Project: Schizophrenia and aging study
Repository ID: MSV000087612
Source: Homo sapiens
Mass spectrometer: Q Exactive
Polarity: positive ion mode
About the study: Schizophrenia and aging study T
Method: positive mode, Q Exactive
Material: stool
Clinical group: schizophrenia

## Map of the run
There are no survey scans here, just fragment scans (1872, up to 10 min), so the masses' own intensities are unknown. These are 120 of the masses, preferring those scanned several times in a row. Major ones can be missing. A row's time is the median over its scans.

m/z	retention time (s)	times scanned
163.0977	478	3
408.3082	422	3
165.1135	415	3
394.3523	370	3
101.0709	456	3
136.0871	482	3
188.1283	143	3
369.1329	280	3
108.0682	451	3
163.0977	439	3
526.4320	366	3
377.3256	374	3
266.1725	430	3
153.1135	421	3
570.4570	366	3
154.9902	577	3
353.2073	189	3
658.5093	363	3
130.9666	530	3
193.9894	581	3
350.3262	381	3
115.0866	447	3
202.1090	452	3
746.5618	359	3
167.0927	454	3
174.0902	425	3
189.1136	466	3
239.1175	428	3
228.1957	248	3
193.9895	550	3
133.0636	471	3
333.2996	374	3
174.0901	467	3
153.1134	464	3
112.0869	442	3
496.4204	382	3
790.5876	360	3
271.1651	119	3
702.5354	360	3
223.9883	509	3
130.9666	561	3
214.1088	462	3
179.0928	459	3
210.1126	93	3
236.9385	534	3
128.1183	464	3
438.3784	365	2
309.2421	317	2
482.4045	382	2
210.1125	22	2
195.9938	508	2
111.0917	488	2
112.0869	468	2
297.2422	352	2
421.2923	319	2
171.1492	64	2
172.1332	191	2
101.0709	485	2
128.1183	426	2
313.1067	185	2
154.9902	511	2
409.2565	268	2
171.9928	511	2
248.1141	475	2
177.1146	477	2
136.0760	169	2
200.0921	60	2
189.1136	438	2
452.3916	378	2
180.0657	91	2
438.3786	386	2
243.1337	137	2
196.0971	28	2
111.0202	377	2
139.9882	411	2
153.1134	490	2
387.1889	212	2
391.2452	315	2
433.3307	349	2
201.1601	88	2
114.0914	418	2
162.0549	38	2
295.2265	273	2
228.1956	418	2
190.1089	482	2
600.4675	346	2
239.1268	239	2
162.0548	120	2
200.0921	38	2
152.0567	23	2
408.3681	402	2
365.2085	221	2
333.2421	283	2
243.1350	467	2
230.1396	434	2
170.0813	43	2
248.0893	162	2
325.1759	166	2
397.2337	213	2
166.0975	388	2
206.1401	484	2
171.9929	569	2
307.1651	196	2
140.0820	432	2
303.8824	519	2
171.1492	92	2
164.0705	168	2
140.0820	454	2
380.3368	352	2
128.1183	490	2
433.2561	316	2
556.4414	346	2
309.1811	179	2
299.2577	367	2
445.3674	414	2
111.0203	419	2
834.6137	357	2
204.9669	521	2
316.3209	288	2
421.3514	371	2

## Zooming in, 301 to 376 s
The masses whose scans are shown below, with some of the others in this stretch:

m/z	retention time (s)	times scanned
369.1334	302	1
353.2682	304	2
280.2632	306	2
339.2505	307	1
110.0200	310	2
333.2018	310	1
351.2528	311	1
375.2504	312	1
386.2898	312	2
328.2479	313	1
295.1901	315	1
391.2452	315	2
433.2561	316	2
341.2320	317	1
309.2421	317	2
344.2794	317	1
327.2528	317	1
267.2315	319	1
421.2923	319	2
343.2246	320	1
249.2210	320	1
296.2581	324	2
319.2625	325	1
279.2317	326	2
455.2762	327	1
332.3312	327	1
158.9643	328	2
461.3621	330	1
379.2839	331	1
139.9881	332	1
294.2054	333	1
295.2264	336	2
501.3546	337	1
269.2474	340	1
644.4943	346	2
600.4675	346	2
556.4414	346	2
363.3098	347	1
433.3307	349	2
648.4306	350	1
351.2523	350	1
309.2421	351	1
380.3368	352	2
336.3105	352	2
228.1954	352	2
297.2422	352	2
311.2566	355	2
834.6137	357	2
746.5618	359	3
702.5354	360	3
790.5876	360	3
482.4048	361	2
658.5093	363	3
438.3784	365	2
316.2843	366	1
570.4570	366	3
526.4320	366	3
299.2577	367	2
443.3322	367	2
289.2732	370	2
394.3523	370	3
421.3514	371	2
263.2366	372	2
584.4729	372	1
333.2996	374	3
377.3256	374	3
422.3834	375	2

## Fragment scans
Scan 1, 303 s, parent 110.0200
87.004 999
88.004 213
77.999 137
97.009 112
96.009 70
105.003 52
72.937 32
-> Reads as inorganic or metal-containing ion.

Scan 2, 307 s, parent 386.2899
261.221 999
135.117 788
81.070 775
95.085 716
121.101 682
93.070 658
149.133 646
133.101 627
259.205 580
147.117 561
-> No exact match. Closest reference: MG 18:3 ([M+NH4]+ 370.2952), shifted by +15.9949 (+O). (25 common, 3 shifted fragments) That gives C21H36O5 ([M+NH4]+). The scaffold is a hypothesis.
Peak assignments: 81.070 C6H9+ | 93.070 C7H9+ | 95.085 C7H11+ | 121.101 C9H13+ | 133.101 C10H13+ | 135.117 C10H15+ | 147.117 C11H15+ | 149.133 C11H17+ | 259.205 C18H27O+ | 261.221 C18H29O+

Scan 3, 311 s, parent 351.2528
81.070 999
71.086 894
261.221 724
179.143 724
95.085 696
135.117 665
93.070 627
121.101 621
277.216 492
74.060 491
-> Appears at about the same time as scan 2, and the two masses fit one molecule, C21H36O5, as [M+NH4]+ there and [M+H-H2O]+ here. The ion is then C21H35O4+.
Peak assignments: 71.086 C5H11+ | 81.070 C6H9+ | 93.070 C7H9+ | 95.085 C7H11+ | 121.101 C9H13+ | 135.117 C10H15+ | 179.143 C12H19O+ | 261.221 C18H29O+ | 277.216 C18H29O2+

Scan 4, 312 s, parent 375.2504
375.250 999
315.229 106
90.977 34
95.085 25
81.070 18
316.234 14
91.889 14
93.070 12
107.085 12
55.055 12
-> Ion C21H36NaO4+, likely [M+Na]+ of C21H36O4; structure open.
Peak assignments: 55.055 C4H7+ | 81.070 C6H9+ | 93.070 C7H9+ | 95.085 C7H11+ | 107.085 C8H11+ | 315.229 C19H32NaO2+ | 375.250 C21H36NaO4+ precursor

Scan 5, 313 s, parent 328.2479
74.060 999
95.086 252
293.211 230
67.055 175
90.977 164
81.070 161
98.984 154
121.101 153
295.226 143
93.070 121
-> Composition C18H34NO4+; not identified further.
Peak assignments: 67.055 C5H7+ | 81.070 C6H9+ | 93.070 C7H9+ | 95.086 C7H11+ | 121.101 C9H13+ | 293.211 C18H29O3+

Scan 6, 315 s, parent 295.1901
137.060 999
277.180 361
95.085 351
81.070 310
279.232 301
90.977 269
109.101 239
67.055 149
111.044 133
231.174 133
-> Composition C17H27O4+; not identified further.
Peak assignments: 67.055 C5H7+ | 81.070 C6H9+ | 95.085 C7H11+ | 109.101 C8H13+ | 111.044 C6H7O2+ | 137.060 C8H9O2+ | 231.174 C16H23O+ | 277.180 C17H25O3+

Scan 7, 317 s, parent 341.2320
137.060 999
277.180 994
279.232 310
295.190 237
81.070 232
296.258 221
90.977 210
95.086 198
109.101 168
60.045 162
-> Ion C19H33O5+, likely [M+H]+ of C19H32O5; structure open.
Structure candidates for C19H32O5 [M+H]+, most likely first: COC(=O)CCCCCCCCCCC1(OC)OC(=O)C(C)=C1C 26% | CCOC(=O)CCCCCCCCCCC1(O)OC(=O)C(C)=C1C (in silico) 3% | not listed 71%
Peak assignments: 81.070 C6H9+ | 95.086 C7H11+ | 109.101 C8H13+ | 137.060 C8H9O2+ | 277.180 C17H25O3+ | 279.232 C18H31O2+ | 295.190 C17H27O4+

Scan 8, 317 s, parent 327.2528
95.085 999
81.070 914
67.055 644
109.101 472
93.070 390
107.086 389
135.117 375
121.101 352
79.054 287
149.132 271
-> Ion C19H35O4+, likely [M+H]+ of C19H34O4; structure open. Likely class: Fatty Acyls.
Peak assignments: 67.055 C5H7+ | 79.054 C6H7+ | 81.070 C6H9+ | 93.070 C7H9+ | 95.085 C7H11+ | 107.086 C8H11+ | 109.101 C8H13+ | 121.101 C9H13+ | 135.117 C10H15+ | 149.132 C11H17+

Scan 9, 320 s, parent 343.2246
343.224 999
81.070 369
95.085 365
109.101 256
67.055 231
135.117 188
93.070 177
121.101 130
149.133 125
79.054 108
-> Level 4: C20H32O3 | [M+Na]+.
Peak assignments: 67.055 C5H7+ | 79.054 C6H7+ | 81.070 C6H9+ | 93.070 C7H9+ | 95.085 C7H11+ | 109.101 C8H13+ | 121.101 C9H13+ | 135.117 C10H15+ | 149.133 C11H17+ | 343.224 C20H32NaO3+ precursor

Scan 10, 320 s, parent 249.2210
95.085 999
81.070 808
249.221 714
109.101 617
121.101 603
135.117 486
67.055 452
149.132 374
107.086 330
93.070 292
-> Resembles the [M+H-H2O]+ spectrum of FA 18:2 (m/z 263.2369); the precursor differs by -CH2. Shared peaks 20, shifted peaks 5. Ion formula C17H29O+. The scaffold is a hypothesis.
Peak assignments: 67.055 C5H7+ | 81.070 C6H9+ | 93.070 C7H9+ | 95.085 C7H11+ | 107.086 C8H11+ | 109.101 C8H13+ | 121.101 C9H13+ | 135.117 C10H15+ | 149.132 C11H17+ | 249.221 C17H29O+ precursor

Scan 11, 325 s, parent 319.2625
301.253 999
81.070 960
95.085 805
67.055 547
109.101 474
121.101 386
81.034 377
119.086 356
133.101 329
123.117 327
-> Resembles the [M+H-H2O]+ spectrum of FA 20:3 (m/z 289.2526); the precursor differs by +CH2O. 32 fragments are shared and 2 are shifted. That gives C21H35O2+. The link is tentative.
Peak assignments: 67.055 C5H7+ | 81.070 C6H9+ | 95.085 C7H11+ | 109.101 C8H13+ | 119.086 C9H11+ | 121.101 C9H13+ | 123.117 C9H15+ | 133.101 C10H13+ | 301.253 C21H33O+

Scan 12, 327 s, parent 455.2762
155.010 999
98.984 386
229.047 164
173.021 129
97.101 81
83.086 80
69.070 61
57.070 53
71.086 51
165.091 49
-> Composition C21H44O8P+; not identified further. Likely class: Glycerophospholipids.
Peak assignments: 57.070 C4H9+ | 69.070 C5H9+ | 71.086 C5H11+ | 83.086 C6H11+ | 97.101 C7H13+ | 98.984 H4O4P+ | 155.010 C3H8O5P+ | 165.091 C10H13O2+ | 173.021 C3H10O6P+ | 229.047 C6H14O7P+

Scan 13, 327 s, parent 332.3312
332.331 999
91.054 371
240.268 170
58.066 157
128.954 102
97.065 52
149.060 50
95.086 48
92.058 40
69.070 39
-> Composition C23H42N+; not identified further.
Peak assignments: 58.066 C3H8N+ | 69.070 C5H9+ | 91.054 C7H7+ | 95.086 C7H11+ | 240.268 C16H34N+ | 332.331 C23H42N+ precursor

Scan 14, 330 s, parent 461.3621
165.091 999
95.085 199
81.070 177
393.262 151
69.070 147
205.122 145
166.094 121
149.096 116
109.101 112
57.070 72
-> Composition C29H49O4+; not identified further.
Peak assignments: 57.070 C4H9+ | 69.070 C5H9+ | 81.070 C6H9+ | 95.085 C7H11+ | 109.101 C8H13+ | 149.096 C10H13O+ | 165.091 C10H13O2+ | 205.122 C13H17O2+

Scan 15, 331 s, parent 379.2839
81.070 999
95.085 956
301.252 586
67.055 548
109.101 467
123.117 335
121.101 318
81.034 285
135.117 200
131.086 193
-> Level 3: related to MG 18:3, with +C2H2 (+26.0157 Da). 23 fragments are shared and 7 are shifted. So [M+H]+ of C23H38O4. Treat the relationship as a lead only.
Peak assignments: 67.055 C5H7+ | 81.070 C6H9+ | 95.085 C7H11+ | 109.101 C8H13+ | 121.101 C9H13+ | 123.117 C9H15+ | 131.086 C10H11+ | 135.117 C10H15+

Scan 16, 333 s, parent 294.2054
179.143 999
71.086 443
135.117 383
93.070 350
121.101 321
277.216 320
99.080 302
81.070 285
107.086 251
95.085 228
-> Ion C17H28NO3+, likely [M+NH4]+ of C17H24O3; structure open.
Peak assignments: 71.086 C5H11+ | 81.070 C6H9+ | 93.070 C7H9+ | 95.085 C7H11+ | 99.080 C6H11O+ | 107.086 C8H11+ | 121.101 C9H13+ | 135.117 C10H15+ | 179.143 C12H19O+

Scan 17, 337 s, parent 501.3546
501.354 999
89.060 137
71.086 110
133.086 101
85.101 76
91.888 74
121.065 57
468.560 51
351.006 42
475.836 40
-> Ion C29H50NaO5+, likely [M+Na]+ of C29H50O5; structure open. Likely class: Prenol lipids. This ion alone may not settle the call.
Peak assignments: 71.086 C5H11+ | 85.101 C6H13+ | 121.065 C8H9O+ | 501.354 C29H50NaO5+ precursor

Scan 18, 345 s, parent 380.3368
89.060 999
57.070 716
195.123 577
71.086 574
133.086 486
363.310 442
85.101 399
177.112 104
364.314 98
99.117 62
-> Likely 3,6,9,12-Tetraoxatetracosan-1-ol, CCCCCCCCCCCCOCCOCCOCCOCCO or a close isomer (C20H42O5, [M+NH4]+).
Peak assignments: 57.070 C4H9+ | 71.086 C5H11+ | 85.101 C6H13+ | 99.117 C7H15+ | 195.123 C8H19O5+ | 363.310 C20H43O5+

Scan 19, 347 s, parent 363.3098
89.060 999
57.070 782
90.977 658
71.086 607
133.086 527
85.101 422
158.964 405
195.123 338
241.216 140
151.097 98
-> Comes out with scan 18, and the two masses fit one molecule, C20H42O5, as [M+NH4]+ there and [M+H]+ here. So this ion is probably C20H43O5+.
Peak assignments: 57.070 C4H9+ | 71.086 C5H11+ | 85.101 C6H13+ | 151.097 C6H15O4+ | 195.123 C8H19O5+

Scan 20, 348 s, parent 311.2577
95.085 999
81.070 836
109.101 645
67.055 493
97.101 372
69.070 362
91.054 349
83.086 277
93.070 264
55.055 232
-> Composition C19H35O3+; not identified further. Likely class: Fatty Acyls.
Peak assignments: 55.055 C4H7+ | 67.055 C5H7+ | 69.070 C5H9+ | 81.070 C6H9+ | 83.086 C6H11+ | 91.054 C7H7+ | 93.070 C7H9+ | 95.085 C7H11+ | 97.101 C7H13+ | 109.101 C8H13+

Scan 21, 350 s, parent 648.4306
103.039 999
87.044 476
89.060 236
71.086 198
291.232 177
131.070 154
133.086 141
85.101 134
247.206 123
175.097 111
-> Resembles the [M+NH4]+ spectrum of Nonoxynol-9 (CCCCCCCCCc1ccc(OCCOCCOCCOCCOCCOCCOCCOCCOCCO)cc1, m/z 634.4525); the precursor differs by +O -H2. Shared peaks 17, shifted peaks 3. Ion C33H62NO11+, neutral C33H58O11. The link is tentative.
Peak assignments: 71.086 C5H11+ | 85.101 C6H13+ | 87.044 C4H7O2+ | 89.060 C4H9O2+ | 103.039 C4H7O3+ | 131.070 C6H11O3+ | 133.086 C6H13O3+ | 175.097 C8H15O4+ | 247.206 C17H27O+ | 291.232 C19H31O2+

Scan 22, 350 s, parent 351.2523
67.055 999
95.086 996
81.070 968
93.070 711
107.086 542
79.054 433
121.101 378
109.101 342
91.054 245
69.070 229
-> Composition C21H35O4+; not identified further.
Peak assignments: 67.055 C5H7+ | 69.070 C5H9+ | 79.054 C6H7+ | 81.070 C6H9+ | 91.054 C7H7+ | 93.070 C7H9+ | 95.086 C7H11+ | 107.086 C8H11+ | 109.101 C8H13+ | 121.101 C9H13+

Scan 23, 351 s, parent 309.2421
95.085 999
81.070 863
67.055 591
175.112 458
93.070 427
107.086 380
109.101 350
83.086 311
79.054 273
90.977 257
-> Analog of FA 20:3; mass difference +1.9793, +O -CH2. (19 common, 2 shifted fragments) That gives C19H32O3 ([M+H]+). Treat the relationship as a lead only.
Peak assignments: 67.055 C5H7+ | 79.054 C6H7+ | 81.070 C6H9+ | 83.086 C6H11+ | 93.070 C7H9+ | 95.085 C7H11+ | 107.086 C8H11+ | 109.101 C8H13+

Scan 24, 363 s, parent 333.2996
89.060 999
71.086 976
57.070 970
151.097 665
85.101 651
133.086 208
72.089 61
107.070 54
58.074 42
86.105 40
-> Composition C19H41O4+; not identified further.
Peak assignments: 57.070 C4H9+ | 71.086 C5H11+ | 85.101 C6H13+ | 107.070 C4H11O3+ | 151.097 C6H15O4+

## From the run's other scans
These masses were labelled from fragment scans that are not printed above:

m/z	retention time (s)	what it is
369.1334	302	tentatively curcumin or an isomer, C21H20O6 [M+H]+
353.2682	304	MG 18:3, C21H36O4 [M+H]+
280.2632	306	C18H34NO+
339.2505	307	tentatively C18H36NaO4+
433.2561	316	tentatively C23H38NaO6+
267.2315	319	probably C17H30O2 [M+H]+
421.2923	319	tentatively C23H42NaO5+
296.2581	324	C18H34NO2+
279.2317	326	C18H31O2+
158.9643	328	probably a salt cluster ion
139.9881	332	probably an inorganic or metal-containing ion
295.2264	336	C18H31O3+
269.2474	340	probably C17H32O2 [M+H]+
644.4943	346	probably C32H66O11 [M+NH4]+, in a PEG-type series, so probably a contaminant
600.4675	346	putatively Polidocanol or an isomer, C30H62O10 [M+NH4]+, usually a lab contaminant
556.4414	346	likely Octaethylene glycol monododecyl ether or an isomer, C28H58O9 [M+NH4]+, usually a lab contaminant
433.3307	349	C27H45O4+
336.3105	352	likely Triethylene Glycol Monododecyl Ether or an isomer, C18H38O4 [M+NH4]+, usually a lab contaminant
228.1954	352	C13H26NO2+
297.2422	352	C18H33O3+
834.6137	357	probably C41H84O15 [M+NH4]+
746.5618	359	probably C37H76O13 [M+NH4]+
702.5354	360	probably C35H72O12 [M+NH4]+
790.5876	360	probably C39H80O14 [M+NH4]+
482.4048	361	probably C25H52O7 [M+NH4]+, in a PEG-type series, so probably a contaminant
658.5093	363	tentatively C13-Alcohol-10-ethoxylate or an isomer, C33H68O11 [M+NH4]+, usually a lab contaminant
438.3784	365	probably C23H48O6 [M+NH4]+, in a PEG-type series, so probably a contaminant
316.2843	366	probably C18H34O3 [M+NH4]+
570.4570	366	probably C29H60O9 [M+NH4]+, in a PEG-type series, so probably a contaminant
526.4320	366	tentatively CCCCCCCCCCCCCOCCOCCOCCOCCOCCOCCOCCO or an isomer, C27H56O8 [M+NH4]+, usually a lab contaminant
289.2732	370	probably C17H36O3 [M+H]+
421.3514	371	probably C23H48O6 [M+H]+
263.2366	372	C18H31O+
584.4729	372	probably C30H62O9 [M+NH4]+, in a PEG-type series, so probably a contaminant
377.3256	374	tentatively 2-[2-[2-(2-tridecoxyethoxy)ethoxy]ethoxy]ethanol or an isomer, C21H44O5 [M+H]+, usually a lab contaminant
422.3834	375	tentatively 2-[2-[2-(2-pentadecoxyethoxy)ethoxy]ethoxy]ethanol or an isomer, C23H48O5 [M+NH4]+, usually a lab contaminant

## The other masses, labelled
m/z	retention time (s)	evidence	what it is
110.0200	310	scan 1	probably an inorganic or metal-containing ion
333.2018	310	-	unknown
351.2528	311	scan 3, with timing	probably [M+H-H2O]+ of the molecule that gives 386.2898 (C21H36O5)
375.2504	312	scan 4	probably C21H36O4 [M+Na]+
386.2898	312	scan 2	probably C21H36O5 [M+NH4]+
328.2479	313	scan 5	C18H34NO4+
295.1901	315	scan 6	C17H27O4+
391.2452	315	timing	probably [M+Na]+ of the molecule that gives 386.2898 (C21H36O5)
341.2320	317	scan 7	probably C19H32O5 [M+H]+
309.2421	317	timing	probably [M+H-H2O]+ of the molecule that gives 327.2528 (C19H34O4)
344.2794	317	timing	probably [M+NH4]+ of the molecule that gives 327.2528 (C19H34O4)
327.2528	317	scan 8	probably C19H34O4 [M+H]+
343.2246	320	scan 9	probably C20H32O3 [M+Na]+
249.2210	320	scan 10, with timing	probably [M+H-H2O]+ of the molecule that gives 267.2315 (C17H30O2)
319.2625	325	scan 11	C21H35O2+
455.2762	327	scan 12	C21H44O8P+
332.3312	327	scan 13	C23H42N+
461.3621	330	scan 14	C29H49O4+
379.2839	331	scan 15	probably C23H38O4 [M+H]+
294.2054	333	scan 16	probably C17H24O3 [M+NH4]+
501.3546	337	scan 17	probably C29H50O5 [M+Na]+
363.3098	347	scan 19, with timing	probably [M+H]+ of the molecule that gives 380.3368 (likely 3,6,9,12-Tetraoxatetracosan-1-ol or an isomer), usually a lab contaminant
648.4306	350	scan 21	probably C33H58O11 [M+NH4]+
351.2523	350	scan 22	C21H35O4+
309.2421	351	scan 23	probably C19H32O3 [M+H]+
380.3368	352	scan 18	likely 3,6,9,12-Tetraoxatetracosan-1-ol or an isomer, C20H42O5 [M+NH4]+, usually a lab contaminant
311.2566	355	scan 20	C19H35O3+
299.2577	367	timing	probably [M+H]+ of the molecule that gives 316.2843 (C18H34O3)
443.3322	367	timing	probably [M+Na]+ of the molecule that gives 421.3514 (C23H48O6)
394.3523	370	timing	probably [M+NH4]+ of the molecule that gives 377.3256 (C21H44O5), usually a lab contaminant
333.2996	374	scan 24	C19H41O4+

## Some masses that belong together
- At 312 s, 3 masses probably come from one molecule, C21H36O5: 386.2898 [M+NH4]+, 391.2452 [M+Na]+ and 351.2528 [M+H-H2O]+.
- At 317 s, 3 masses probably come from one molecule, C19H34O4: 327.2528 [M+H]+, 344.2794 [M+NH4]+ and 309.2421 [M+H-H2O]+.
- At 319 s, 2 masses probably come from one molecule, C17H30O2: 267.2315 [M+H]+ and 249.2210 [M+H-H2O]+.
- At 352 s, 2 masses probably come from one molecule, likely 3,6,9,12-Tetraoxatetracosan-1-ol or an isomer (C20H42O5), usually a lab contaminant: 380.3368 [M+NH4]+ and 363.3098 [M+H]+.
- At 366 s, 2 masses probably come from one molecule, C18H34O3: 316.2843 [M+NH4]+ and 299.2577 [M+H]+.
- At 371 s, 2 masses probably come from one molecule, C23H48O6: 421.3514 [M+H]+ and 443.3322 [M+Na]+.
- At 374 s, 2 masses probably come from one molecule, tentatively 2-[2-[2-(2-tridecoxyethoxy)ethoxy]ethoxy]ethanol or an isomer (C21H44O5), usually a lab contaminant: 377.3256 [M+H]+ and 394.3523 [M+NH4]+.